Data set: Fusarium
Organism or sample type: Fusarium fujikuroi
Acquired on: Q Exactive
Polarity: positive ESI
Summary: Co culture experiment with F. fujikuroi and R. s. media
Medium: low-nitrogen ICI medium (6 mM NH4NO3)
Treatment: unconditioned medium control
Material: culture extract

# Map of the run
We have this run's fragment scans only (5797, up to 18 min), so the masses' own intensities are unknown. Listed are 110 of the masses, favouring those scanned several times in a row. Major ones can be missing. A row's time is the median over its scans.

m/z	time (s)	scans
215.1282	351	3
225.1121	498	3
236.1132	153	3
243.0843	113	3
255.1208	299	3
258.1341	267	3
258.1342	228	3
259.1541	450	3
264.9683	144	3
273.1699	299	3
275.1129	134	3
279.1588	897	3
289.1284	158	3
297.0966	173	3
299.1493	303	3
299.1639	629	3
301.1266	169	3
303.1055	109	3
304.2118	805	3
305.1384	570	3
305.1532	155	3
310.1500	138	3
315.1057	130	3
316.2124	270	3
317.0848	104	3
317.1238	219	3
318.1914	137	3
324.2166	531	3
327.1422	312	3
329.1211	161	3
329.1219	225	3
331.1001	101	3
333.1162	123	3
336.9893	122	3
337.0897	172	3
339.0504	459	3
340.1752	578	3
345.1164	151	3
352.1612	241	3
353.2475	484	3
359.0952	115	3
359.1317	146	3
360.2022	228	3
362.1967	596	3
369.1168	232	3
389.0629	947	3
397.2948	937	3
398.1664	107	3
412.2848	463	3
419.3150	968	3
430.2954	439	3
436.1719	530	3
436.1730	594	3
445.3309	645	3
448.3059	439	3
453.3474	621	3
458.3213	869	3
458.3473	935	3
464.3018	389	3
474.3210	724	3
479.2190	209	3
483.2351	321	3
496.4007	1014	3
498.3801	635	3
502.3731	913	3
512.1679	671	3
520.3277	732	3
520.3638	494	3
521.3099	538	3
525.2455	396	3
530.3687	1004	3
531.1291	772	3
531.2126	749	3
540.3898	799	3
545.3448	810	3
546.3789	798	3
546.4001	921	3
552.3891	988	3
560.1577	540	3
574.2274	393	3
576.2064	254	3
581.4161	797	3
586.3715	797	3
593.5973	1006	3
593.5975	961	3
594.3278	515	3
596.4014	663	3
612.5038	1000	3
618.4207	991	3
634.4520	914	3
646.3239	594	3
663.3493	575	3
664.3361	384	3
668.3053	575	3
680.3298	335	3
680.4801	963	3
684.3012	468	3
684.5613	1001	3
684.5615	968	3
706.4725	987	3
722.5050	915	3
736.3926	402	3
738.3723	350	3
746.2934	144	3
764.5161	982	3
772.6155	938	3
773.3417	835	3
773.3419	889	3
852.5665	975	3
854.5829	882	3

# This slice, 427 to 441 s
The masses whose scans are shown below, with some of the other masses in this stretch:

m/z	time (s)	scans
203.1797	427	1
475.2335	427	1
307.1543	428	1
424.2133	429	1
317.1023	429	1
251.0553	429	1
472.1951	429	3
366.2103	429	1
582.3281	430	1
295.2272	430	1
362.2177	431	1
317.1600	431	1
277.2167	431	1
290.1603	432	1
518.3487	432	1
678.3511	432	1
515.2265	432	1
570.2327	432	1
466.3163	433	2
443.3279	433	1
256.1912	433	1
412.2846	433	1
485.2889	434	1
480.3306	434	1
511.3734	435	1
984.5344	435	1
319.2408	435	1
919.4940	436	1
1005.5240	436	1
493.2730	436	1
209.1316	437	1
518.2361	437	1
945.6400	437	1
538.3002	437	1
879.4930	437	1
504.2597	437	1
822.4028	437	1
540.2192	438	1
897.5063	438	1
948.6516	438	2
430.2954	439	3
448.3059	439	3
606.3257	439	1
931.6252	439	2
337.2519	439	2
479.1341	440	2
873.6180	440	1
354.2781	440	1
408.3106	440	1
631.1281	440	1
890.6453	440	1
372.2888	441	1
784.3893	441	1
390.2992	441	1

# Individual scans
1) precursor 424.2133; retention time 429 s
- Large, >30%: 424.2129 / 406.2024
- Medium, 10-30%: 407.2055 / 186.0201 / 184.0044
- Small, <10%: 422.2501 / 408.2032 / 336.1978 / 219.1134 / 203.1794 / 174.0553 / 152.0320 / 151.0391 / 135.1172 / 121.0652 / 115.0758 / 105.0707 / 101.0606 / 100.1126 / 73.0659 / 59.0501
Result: Ranked ion formulas (unconfirmed): C25H30NO5+ 0.78. If C25H30NO5+: fragment formulas: 406.2024 C25H28NO4+, 203.1794 C15H23+, 151.0391 C8H7O3+, 135.1172 C10H15+, 121.0652 C8H9O+, 115.0758 C6H11O2+, 105.0707 C8H9+, 101.0606 C5H9O2+. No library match.

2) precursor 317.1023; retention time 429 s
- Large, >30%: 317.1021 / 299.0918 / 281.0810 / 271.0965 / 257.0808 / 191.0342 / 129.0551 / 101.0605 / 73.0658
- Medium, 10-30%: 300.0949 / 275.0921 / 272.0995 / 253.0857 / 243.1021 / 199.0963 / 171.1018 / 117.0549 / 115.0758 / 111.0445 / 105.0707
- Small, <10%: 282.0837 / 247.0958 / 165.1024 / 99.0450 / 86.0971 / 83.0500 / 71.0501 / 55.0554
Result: C17H17O6+; most likely C17H16O6 as [M+H]+. No structure assigned.
Peaks: 317.1021 precursor; 299.0918 C17H15O5+ (loss of H2O); 281.0810 C17H13O4+ (loss of 2 H2O); 275.0921 C15H15O5+ (loss of C2H2O); 271.0965 C16H15O4+ (loss of CH2O2); 257.0808 C15H13O4+ (loss of C2H4O2); 253.0857 C16H13O3+ (loss of CH2O2 + H2O); 247.0958 C14H15O4+ (loss of C3H2O2); 243.1021 C15H15O3+ (loss of C2H2O3); 191.0342 C10H7O4+; 129.0551 C6H9O3+; 117.0549 C5H9O3+; 115.0758 C6H11O2+; 111.0445 C6H7O2+; 105.0707 C8H9+; 101.0605 C5H9O2+; 99.0450 C5H7O2+; 83.0500 C5H7O+; 73.0658 C4H9O+; 71.0501 C4H7O+; 55.0554 C4H7+

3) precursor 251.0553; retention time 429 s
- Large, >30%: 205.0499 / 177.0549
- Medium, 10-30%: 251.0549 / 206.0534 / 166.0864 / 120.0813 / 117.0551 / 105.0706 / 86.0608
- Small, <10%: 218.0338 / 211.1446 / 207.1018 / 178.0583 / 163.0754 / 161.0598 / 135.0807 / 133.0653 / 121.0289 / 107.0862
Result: Precursor loses CH2O2 to 205.0499, C2H2O3 to 177.0549. Low-mass fragments fit 105.0706 C8H9+, 86.0608 C4H8NO+. Formula: undetermined. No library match.

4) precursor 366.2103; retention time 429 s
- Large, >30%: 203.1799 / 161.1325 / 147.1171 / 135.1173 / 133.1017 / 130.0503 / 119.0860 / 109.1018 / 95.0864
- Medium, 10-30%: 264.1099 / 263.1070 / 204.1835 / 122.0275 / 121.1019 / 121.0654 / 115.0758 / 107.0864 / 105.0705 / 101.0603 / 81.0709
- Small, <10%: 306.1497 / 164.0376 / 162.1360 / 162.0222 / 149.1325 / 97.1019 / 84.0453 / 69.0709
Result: Tentative composition C20H32NO3S+.
Peaks: 203.1799 C15H23+; 164.0376 C5H10NO3S+; 162.0222 C5H8NO3S+; 161.1325 C12H17+; 149.1325 C11H17+; 147.1171 C11H15+; 135.1173 C10H15+; 133.1017 C10H13+; 130.0503 C5H8NO3+; 122.0275 C3H8NO2S+; 121.1019 C9H13+; 121.0654 C8H9O+; 119.0860 C9H11+; 115.0758 C6H11O2+; 109.1018 C8H13+; 107.0864 C8H11+; 105.0705 C8H9+; 101.0603 C5H9O2+; 97.1019 C7H13+; 95.0864 C7H11+; 84.0453 C4H6NO+; 81.0709 C6H9+; 69.0709 C5H9+

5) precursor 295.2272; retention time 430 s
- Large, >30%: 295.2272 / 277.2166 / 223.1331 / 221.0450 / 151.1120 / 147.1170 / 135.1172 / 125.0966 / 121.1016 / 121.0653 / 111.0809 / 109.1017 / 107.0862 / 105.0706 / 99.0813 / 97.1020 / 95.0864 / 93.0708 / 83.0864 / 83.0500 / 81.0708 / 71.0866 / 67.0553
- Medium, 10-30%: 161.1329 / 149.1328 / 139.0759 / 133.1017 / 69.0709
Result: C18H31O3+; most likely C18H30O3 as [M+H]+. No structure assigned.
Peaks: 295.2272 precursor; 277.2166 C18H29O2+ (loss of H2O); 223.1331 C13H19O3+ (loss of C5H12); 161.1329 C12H17+; 151.1120 C10H15O+; 149.1328 C11H17+; 147.1170 C11H15+; 139.0759 C8H11O2+; 135.1172 C10H15+; 133.1017 C10H13+; 125.0966 C8H13O+; 121.1016 C9H13+; 121.0653 C8H9O+; 111.0809 C7H11O+; 109.1017 C8H13+; 107.0862 C8H11+; 105.0706 C8H9+; 99.0813 C6H11O+; 97.1020 C7H13+; 95.0864 C7H11+; 93.0708 C7H9+; 83.0864 C6H11+; 83.0500 C5H7O+; 81.0708 C6H9+; 71.0866 C5H11+; 69.0709 C5H9+; 67.0553 C5H7+

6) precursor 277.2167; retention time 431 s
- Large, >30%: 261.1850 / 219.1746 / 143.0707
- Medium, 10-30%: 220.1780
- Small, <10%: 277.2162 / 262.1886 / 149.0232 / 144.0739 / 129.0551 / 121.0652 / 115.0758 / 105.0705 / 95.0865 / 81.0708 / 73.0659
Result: Tentative composition C18H29O2+.
Peaks: 277.2162 precursor; 261.1850 C17H25O2+ (loss of CH4); 219.1746 C15H23O+ (loss of C3H6O); 115.0758 C6H11O2+; 105.0705 C8H9+; 81.0708 C6H9+

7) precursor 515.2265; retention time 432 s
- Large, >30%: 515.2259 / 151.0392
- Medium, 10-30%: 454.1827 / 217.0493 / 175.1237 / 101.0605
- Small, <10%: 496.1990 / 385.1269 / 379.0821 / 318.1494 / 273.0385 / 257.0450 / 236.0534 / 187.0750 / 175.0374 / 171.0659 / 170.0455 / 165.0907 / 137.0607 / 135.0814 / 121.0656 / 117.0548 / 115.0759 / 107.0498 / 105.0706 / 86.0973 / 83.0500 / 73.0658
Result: Low-mass fragments fit 135.0814 C9H11O+, 121.0656 C8H9O+, 117.0548 C5H9O3+, 107.0498 C7H7O+, 105.0706 C8H9+, 101.0605 C5H9O2+, 86.0973 C5H12N+, 83.0500 C5H7O+, 73.0658 C4H9O+. Formula: undetermined. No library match.

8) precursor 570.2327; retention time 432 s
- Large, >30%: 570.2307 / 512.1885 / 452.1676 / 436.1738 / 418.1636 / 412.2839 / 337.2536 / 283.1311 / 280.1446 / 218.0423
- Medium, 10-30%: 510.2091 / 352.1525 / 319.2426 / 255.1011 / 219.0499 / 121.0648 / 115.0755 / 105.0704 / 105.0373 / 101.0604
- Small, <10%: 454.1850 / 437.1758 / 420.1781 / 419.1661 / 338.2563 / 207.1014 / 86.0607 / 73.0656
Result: Low-mass fragments fit 105.0704 C8H9+, 101.0604 C5H9O2+, 86.0607 C4H8NO+, 73.0656 C4H9O+. Formula: undetermined. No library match.

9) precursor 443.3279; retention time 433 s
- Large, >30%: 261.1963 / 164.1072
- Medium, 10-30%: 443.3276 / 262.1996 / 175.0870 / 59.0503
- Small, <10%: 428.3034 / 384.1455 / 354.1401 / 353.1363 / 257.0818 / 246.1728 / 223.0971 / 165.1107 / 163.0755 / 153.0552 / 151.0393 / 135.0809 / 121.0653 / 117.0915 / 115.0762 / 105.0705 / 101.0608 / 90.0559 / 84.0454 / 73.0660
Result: Low-mass fragments fit 115.0762 C6H11O2+, 105.0705 C8H9+, 101.0608 C5H9O2+, 59.0503 C3H7O+. Ranked ion formulas (unconfirmed): C27H43N2O3+ 0.11. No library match.

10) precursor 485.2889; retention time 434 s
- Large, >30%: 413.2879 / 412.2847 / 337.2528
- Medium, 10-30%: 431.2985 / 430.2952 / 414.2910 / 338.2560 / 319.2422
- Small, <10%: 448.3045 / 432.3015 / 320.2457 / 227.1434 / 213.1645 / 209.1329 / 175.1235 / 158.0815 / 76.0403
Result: Composition C27H42NaO6+; not identified further. This ion alone may not settle the call.
Peaks: 412.2847 C23H40O6+•; 227.1434 C16H19O+

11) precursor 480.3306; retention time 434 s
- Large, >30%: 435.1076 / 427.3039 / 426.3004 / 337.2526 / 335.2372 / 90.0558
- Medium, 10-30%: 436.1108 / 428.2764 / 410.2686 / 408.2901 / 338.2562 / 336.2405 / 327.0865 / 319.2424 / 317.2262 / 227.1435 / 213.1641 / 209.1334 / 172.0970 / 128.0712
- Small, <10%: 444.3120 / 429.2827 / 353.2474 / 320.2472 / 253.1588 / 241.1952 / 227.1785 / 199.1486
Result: [M+H]+ of C27H45NO6; probably Ala-CA, CC(NC(=O)CCC(C)C1CCC2C3C(O)CC4CC(O)CCC4(C)C3CC(O)C12C)C(=O)O or a near isomer. Likely class: Steroids and steroid derivatives.
Peaks: 444.3120 C27H42NO4+ (loss of 2 H2O); 426.3004 C27H40NO3+ (loss of 3 H2O); 410.2686 C26H36NO3+; 408.2901 C27H38NO2+; 353.2474 C24H33O2+; 337.2526 C24H33O+; 335.2372 C24H31O+; 319.2424 C24H31+; 317.2262 C24H29+; 253.1588 C18H21O+; 241.1952 C18H25+; 227.1435 C16H19O+; 213.1641 C16H21+; 209.1334 C16H17+; 199.1486 C15H19+; 172.0970 C8H14NO3+; 128.0712 C6H10NO2+; 90.0558 C3H8NO2+

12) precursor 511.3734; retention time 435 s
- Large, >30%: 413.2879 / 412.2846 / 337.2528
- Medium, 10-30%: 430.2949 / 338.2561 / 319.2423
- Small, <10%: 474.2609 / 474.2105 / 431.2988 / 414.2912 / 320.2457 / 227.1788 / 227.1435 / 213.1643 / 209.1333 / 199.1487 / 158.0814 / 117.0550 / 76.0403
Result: C28H51N2O6+; most likely C28H47NO6 as [M+NH4]+. No structure assigned. Likely class: Steroids and steroid derivatives.
Peaks: 430.2949 C26H40NO4+; 412.2846 C26H38NO3+; 227.1435 C16H19O+; 213.1643 C16H21+; 209.1333 C16H17+; 158.0814 C7H12NO3+; 76.0403 C2H6NO2+

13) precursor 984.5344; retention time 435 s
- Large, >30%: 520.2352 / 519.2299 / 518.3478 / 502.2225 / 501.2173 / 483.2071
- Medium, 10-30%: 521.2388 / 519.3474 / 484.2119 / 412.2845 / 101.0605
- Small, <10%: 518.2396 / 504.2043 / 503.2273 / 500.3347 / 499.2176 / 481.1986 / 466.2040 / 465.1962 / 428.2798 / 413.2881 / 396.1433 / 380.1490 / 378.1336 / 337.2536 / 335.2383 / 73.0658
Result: Low-mass fragments fit 101.0605 C5H9O2+, 73.0658 C4H9O+. Formula: undetermined. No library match.

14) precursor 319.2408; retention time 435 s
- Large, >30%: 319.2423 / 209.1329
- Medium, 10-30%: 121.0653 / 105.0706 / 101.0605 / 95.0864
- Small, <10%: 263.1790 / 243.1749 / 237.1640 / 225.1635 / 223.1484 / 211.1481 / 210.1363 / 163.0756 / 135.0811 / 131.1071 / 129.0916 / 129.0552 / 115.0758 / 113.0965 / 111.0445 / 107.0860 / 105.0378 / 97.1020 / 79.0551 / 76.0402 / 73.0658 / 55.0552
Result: Composition C24H31+; not identified further. May be an in-source fragment.
Peaks: 319.2423 precursor; 263.1790 C20H23+ (loss of C4H8); 237.1640 C18H21+ (loss of C6H10); 225.1635 C17H21+ (loss of C7H10); 223.1484 C17H19+ (loss of C7H12); 211.1481 C16H19+; 209.1329 C16H17+; 107.0860 C8H11+; 105.0706 C8H9+; 97.1020 C7H13+; 95.0864 C7H11+; 79.0551 C6H7+; 55.0552 C4H7+

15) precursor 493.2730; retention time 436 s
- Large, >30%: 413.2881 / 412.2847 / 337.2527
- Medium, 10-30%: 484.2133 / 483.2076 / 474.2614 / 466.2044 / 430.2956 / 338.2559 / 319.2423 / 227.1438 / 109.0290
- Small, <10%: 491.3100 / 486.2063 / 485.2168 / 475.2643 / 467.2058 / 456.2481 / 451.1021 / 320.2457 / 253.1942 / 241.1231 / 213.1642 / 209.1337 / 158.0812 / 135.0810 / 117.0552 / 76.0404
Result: Tentative composition C26H41N2O5S+.

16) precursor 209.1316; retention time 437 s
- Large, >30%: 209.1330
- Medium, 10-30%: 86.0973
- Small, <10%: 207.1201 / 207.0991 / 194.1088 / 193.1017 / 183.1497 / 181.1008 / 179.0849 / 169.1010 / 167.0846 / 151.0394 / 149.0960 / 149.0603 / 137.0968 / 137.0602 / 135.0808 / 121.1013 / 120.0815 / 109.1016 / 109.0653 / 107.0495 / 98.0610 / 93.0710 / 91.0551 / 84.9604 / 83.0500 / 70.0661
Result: Precursor loses C2H4 to 181.1008, C3H6 to 167.0846. Ranked ion formulas (unconfirmed): C8H21N2O2S+ 0.51. The first would be C8H20N2O2S as [M+H]+. If C8H21N2O2S+: assigned product ions: 193.1017 C7H17N2O2S+, 181.1008 C6H17N2O2S+, 179.0849 C6H15N2O2S+, 167.0846 C5H15N2O2S+, 109.1016 C8H13+, 109.0653 C7H9O+, 107.0495 C7H7O+, 98.0610 C5H8NO+, 93.0710 C7H9+, 91.0551 C7H7+, 86.0973 C5H12N+, 83.0500 C5H7O+, 70.0661 C4H8N+. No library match.

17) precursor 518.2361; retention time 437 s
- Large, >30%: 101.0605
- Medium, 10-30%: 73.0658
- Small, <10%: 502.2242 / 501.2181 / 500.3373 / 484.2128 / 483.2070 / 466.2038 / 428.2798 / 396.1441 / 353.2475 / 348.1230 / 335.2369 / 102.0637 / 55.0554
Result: Low-mass fragments fit 101.0605 C5H9O2+, 73.0658 C4H9O+. Formula: undetermined. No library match.

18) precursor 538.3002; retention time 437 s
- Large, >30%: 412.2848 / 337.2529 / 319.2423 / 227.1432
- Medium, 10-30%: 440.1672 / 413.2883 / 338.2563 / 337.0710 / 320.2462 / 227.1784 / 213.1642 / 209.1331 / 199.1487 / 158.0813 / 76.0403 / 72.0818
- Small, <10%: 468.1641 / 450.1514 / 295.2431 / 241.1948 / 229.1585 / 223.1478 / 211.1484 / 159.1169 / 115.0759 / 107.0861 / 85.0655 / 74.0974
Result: Low-mass fragments fit 159.1169 C12H15+, 107.0861 C8H11+, 85.0655 C5H9O+, 76.0403 C2H6NO2+, 74.0974 C4H12N+, 72.0818 C4H10N+. Formula: undetermined. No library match.

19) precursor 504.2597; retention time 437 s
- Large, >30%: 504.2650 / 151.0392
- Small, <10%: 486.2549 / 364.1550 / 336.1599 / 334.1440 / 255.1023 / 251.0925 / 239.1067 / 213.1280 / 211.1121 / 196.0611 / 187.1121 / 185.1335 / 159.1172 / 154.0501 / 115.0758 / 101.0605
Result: Ranked ion formulas (unconfirmed): C27H38NO8+ 0.58; C24H42NO8S+ 0.13. If C27H38NO8+: assigned product ions: 239.1067 C16H15O2+, 213.1280 C15H17O+, 211.1121 C15H15O+, 196.0611 C9H10NO4+, 185.1335 C14H17+, 159.1172 C12H15+, 151.0392 C8H7O3+. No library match.

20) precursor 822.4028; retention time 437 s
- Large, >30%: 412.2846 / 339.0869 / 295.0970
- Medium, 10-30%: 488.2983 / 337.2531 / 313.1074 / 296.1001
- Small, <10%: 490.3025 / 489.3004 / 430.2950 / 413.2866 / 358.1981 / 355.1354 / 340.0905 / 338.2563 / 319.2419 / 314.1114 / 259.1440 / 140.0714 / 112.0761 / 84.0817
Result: Low-mass fragments fit 140.0714 C7H10NO2+, 84.0817 C5H10N+. Formula: undetermined. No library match.

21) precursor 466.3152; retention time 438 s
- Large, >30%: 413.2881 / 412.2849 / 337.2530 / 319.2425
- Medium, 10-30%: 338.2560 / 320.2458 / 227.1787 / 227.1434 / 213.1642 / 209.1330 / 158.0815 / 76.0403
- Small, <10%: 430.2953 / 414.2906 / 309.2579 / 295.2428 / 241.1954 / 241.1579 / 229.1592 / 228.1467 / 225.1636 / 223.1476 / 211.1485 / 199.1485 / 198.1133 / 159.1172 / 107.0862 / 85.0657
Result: Formula C26H43NO6, ion [M+H]+. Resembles glycocholic acid (CC(CCC(=O)NCC(=O)O)C1CCC2C3C(O)CC4CC(O)CCC4(C)C3CC(O)C12C) but not peak for peak; possibly an isomer. (Steroids and steroid derivatives).
Peaks: 430.2953 C26H40NO4+ (loss of 2 H2O); 412.2849 C26H38NO3+ (loss of 3 H2O); 337.2530 C24H33O+; 319.2425 C24H31+; 241.1954 C18H25+; 229.1592 C16H21O+; 227.1434 C16H19O+; 225.1636 C17H21+; 223.1476 C17H19+; 213.1642 C16H21+; 211.1485 C16H19+; 209.1330 C16H17+; 199.1485 C15H19+; 159.1172 C12H15+; 158.0815 C7H12NO3+; 107.0862 C8H11+; 85.0657 C5H9O+; 76.0403 C2H6NO2+

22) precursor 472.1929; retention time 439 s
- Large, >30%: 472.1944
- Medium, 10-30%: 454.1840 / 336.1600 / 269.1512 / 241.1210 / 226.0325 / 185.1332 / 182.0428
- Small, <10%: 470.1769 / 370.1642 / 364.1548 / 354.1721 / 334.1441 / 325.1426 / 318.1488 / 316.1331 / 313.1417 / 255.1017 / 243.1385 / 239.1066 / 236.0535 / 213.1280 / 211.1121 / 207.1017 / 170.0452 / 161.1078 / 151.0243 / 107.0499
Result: Precursor loses H2O to 454.1840. Low-mass fragments fit 161.1078 C10H13N2+, 107.0499 C7H7O+. Ranked ion formulas (unconfirmed): C21H34N3O5S2+ 0.23. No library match.

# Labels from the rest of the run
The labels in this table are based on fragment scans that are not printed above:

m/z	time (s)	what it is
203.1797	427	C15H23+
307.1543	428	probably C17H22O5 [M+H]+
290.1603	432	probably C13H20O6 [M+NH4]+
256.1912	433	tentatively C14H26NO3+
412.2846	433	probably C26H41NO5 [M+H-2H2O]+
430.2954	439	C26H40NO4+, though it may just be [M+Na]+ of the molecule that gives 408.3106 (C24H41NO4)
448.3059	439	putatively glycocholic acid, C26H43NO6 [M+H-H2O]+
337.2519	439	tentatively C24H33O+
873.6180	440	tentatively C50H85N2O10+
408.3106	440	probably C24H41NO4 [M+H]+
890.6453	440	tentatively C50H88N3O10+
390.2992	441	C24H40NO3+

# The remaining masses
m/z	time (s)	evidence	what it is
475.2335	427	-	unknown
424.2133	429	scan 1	unknown
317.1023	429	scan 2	probably C17H16O6 [M+H]+
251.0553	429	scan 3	unknown
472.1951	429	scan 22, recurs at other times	unknown (perhaps background, or a peak's tail)
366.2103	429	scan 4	tentatively C20H32NO3S+
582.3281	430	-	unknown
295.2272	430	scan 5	probably C18H30O3 [M+H]+
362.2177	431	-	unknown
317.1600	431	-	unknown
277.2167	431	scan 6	tentatively C18H29O2+
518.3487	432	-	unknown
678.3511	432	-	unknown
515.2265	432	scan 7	unknown
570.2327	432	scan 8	unknown
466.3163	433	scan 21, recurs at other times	tentatively glycocholic acid or an isomer, C26H43NO6 [M+H]+ (perhaps background, or a peak's tail)
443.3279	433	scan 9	unknown
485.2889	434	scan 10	probably C27H42NaO6+
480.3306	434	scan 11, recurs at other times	likely Ala-CA or an isomer, C27H45NO6 [M+H]+ (perhaps background, or a peak's tail)
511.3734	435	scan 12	probably C28H47NO6 [M+NH4]+
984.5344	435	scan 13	unknown
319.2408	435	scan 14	probably C24H31+
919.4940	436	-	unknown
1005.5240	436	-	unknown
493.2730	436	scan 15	tentatively C26H41N2O5S+
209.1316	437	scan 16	unknown
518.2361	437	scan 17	unknown
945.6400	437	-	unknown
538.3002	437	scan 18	unknown
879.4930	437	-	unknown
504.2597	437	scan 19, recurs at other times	unknown (perhaps background, or a peak's tail)
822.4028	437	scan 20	unknown
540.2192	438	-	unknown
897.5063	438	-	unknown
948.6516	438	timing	probably [2M+NH4]+ of the molecule that gives 448.3059 (putatively glycocholic acid)
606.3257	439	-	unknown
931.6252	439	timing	probably [2M+H]+ of the molecule that gives 448.3059 (putatively glycocholic acid)
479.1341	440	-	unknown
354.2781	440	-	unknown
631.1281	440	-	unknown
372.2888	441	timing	probably [M+H-2H2O]+ of the molecule that gives 408.3106 (C24H41NO4)
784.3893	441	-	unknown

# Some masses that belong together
- At 439 s, 3 masses probably come from one molecule, putatively glycocholic acid (C26H43NO6): 448.3059 [M+H-H2O]+, 931.6252 [2M+H]+ and 948.6516 [2M+NH4]+.
- At 440 s, 2 masses probably come from one molecule, C24H41NO4: 408.3106 [M+H]+ and 372.2888 [M+H-2H2O]+.